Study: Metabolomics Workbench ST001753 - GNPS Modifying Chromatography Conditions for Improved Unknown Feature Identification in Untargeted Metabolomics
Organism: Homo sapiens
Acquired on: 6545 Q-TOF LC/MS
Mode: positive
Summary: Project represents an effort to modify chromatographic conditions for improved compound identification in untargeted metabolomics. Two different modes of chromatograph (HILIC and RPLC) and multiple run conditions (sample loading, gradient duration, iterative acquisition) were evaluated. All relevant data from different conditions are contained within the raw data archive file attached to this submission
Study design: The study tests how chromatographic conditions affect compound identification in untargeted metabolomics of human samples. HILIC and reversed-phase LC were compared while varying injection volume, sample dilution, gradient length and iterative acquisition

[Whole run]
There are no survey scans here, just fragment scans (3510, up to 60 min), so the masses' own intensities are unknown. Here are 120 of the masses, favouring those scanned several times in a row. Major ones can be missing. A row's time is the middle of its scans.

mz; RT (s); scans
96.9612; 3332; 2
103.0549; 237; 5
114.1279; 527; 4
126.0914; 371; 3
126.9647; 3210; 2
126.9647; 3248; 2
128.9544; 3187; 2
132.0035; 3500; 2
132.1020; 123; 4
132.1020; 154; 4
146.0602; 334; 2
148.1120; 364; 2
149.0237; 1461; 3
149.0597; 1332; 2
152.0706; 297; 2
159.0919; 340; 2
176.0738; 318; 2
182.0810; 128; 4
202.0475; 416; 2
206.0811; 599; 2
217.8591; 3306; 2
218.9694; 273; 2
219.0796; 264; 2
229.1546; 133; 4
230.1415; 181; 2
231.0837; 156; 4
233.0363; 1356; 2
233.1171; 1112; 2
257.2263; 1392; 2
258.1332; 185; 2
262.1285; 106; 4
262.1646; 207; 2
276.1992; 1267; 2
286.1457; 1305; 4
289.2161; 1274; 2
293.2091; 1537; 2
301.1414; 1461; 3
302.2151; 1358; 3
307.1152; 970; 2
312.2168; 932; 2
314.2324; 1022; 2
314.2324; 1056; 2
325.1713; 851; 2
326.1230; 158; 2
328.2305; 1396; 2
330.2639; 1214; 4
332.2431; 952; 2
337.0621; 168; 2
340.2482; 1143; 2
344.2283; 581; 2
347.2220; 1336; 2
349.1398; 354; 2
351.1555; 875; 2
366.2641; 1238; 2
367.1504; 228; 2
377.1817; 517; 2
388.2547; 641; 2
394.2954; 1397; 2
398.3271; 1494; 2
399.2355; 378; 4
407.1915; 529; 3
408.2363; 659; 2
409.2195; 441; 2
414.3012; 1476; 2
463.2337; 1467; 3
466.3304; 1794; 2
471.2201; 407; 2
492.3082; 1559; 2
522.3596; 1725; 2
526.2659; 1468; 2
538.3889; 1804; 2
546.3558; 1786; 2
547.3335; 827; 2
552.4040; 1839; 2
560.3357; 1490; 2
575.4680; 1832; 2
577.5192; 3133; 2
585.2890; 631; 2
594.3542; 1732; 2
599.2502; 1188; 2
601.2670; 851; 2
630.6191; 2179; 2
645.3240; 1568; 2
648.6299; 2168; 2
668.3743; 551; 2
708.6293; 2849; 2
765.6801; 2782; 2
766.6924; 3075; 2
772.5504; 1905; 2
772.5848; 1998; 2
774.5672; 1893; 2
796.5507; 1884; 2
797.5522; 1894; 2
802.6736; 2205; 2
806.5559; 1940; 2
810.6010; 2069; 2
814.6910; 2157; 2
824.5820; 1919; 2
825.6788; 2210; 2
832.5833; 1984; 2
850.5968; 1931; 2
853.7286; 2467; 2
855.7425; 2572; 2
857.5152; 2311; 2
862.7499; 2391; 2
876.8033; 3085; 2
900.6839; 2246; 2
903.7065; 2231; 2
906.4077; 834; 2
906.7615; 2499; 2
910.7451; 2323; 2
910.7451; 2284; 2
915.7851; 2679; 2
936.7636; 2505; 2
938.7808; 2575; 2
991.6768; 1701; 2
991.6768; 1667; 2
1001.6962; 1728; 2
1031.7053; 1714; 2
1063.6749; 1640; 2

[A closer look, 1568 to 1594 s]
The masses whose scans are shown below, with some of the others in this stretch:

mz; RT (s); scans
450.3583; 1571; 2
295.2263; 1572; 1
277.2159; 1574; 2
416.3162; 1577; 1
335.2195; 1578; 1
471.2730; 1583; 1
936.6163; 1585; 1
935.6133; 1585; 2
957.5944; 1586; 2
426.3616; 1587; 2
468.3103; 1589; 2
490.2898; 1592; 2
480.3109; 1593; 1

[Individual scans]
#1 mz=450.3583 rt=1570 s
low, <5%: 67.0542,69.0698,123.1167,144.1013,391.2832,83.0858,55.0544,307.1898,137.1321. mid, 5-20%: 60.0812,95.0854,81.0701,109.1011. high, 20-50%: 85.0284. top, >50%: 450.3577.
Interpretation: Level 3: CAR 20:3 | C27H47NO4 | [M+H]+.

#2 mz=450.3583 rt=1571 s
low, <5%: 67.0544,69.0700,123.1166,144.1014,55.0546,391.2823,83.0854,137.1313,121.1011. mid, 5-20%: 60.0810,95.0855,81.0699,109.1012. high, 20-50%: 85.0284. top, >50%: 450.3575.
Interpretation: acylcarnitine; CAR 20:3; C27H47NO4; [M+H]+.

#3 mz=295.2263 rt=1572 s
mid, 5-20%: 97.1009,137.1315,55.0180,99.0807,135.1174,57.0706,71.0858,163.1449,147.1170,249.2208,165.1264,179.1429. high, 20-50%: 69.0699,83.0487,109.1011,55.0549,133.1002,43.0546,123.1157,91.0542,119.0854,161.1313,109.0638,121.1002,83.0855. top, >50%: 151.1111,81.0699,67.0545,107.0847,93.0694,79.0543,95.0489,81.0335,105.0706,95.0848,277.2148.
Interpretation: Precursor loses H2O to 277.2148, CH2O2 to 249.2208. Tentatively the lipid FA 18:3;O (C18H30O3, [M+H]+). Estimated probability 0.55.

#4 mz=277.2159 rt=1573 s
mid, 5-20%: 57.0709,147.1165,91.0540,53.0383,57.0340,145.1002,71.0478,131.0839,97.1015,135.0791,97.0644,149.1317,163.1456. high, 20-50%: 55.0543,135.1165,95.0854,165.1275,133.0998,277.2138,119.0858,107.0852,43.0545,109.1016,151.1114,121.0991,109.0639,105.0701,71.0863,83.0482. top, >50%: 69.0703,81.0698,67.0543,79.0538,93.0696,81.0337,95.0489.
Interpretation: Ion formula C18H29O2+; adduct and structure open. Estimated probability 1.00.

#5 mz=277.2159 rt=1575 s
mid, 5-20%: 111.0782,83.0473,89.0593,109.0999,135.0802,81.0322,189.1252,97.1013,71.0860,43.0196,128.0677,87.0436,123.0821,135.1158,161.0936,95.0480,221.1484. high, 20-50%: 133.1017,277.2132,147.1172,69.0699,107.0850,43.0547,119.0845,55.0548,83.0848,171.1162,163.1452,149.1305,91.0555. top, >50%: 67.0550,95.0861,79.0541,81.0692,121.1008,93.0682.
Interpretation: Ion formula C18H29O2+; adduct and structure open. Estimated probability 1.00.

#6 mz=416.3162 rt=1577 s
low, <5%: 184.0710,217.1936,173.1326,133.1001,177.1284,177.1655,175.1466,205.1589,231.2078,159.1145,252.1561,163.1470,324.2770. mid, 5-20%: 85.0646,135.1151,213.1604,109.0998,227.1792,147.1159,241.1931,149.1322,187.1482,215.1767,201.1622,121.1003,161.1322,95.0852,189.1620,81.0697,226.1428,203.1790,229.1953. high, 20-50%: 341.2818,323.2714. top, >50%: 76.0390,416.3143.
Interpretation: Ion formula C26H42NO3+; adduct and structure open. Estimated probability 1.00. Class: Steroids and steroid derivatives.

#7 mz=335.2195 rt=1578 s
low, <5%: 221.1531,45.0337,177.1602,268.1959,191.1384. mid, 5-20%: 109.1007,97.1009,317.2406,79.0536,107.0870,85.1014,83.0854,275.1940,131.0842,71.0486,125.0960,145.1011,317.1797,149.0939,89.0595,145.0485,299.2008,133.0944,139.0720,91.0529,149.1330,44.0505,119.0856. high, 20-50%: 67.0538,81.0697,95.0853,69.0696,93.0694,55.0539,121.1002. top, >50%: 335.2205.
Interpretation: Ion C18H32NaO4+, likely [M+Na]+ of C18H32O4; structure open. Estimated probability 0.72.

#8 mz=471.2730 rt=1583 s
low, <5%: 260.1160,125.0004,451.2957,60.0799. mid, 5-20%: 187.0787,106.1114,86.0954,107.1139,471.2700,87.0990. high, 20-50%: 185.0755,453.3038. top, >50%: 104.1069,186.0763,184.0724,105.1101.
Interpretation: Small ions: 104.1069 C5H14NO+, 86.0954 C5H12N+. Often a marker: 104.1069 (choline); isomers are possible. No formula scored well. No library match.

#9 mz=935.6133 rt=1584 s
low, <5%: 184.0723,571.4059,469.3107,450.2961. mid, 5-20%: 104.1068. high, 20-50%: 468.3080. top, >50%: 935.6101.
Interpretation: Ion formula C44H93N2O14P2+; adduct and structure open. Estimated probability 0.98. Class: Glycerophospholipids.

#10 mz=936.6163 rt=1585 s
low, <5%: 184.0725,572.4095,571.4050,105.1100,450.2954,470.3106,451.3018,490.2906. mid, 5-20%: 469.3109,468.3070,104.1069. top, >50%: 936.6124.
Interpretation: Ion formula C44H93N2O14P2+; adduct and structure open. The selected precursor is its M+1 isotope peak. Estimated probability 0.92.

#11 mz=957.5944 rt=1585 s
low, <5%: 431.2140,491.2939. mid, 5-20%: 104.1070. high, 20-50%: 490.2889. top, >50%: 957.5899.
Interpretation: Ion formula C44H92N2NaO14P2+; adduct and structure open. Estimated probability 0.95. Class: Glycerophospholipids.

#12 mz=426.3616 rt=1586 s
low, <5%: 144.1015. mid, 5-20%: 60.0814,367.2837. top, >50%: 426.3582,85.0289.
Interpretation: Ion formula C25H48NO4+; adduct and structure open. Estimated probability 1.00. Class: Fatty Acyls.

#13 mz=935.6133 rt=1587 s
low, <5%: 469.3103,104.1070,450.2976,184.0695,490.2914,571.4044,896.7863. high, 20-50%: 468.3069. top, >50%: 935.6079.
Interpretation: Ion formula C44H93N2O14P2+; adduct and structure open. Estimated probability 0.98. Class: Glycerophospholipids.

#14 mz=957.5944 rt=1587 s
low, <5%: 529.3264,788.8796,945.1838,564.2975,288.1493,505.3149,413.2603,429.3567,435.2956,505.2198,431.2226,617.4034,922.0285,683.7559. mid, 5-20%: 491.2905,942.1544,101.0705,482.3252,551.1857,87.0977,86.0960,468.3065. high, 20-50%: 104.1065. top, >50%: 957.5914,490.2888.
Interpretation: Ion formula C44H92N2NaO14P2+; adduct and structure open. This scan alone may not settle the call. Estimated probability 0.93.

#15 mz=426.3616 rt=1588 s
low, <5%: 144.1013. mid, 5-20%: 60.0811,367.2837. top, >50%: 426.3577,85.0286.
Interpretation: Ion formula C25H48NO4+; adduct and structure open. Estimated probability 1.00. Class: Fatty Acyls.

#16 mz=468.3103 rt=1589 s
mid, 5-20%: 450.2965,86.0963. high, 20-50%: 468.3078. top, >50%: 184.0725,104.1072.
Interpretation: Lipid: LPC 14:0 (C22H46NO7P, [M+H]+).

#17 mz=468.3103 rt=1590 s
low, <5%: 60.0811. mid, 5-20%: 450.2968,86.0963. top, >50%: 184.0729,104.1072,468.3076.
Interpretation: LPC 14:0, C22H46NO7P, [M+H]+; lysophosphatidylcholine by its class-specific fragments.

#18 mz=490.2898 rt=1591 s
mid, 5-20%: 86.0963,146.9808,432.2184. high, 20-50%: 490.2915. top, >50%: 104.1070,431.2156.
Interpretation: Elutes with scan 16, and the two masses fit one molecule, C22H46NO7P, as [M+H]+ there and [M+Na]+ here. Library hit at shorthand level: LPC 14:0 | C22H46NO7P | [M+Na]+. Branching and the place of the chain on the backbone are not determined. (lysophosphatidylcholine)

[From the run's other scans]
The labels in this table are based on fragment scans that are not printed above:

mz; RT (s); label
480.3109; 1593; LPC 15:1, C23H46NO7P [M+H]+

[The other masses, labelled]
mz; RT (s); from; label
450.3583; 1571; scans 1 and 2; CAR 20:3, C27H47NO4 [M+H]+
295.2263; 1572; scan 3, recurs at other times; tentatively FA 18:3;O, C18H30O3 [M+H]+ (perhaps background, or a peak's tail)
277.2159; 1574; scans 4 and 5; C18H29O2+
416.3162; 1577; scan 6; C26H42NO3+
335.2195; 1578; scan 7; probably C18H32O4 [M+Na]+
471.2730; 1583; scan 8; unknown
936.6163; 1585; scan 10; perhaps an isotope peak of C44H93N2O14P2+
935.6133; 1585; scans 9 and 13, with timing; probably [2M+H]+ of the molecule that gives 468.3103 (LPC 14:0)
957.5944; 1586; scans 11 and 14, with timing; probably [2M+Na]+ of the molecule that gives 468.3103 (LPC 14:0)
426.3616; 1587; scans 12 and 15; C25H48NO4+
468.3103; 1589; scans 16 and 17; LPC 14:0, C22H46NO7P [M+H]+
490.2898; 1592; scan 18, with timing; probably [M+Na]+ of the molecule that gives 468.3103 (LPC 14:0)

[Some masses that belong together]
- At 1589 s, 4 masses probably come from one molecule, LPC 14:0 (C22H46NO7P): 468.3103 [M+H]+, 490.2898 [M+Na]+, 935.6133 [2M+H]+ and 957.5944 [2M+Na]+.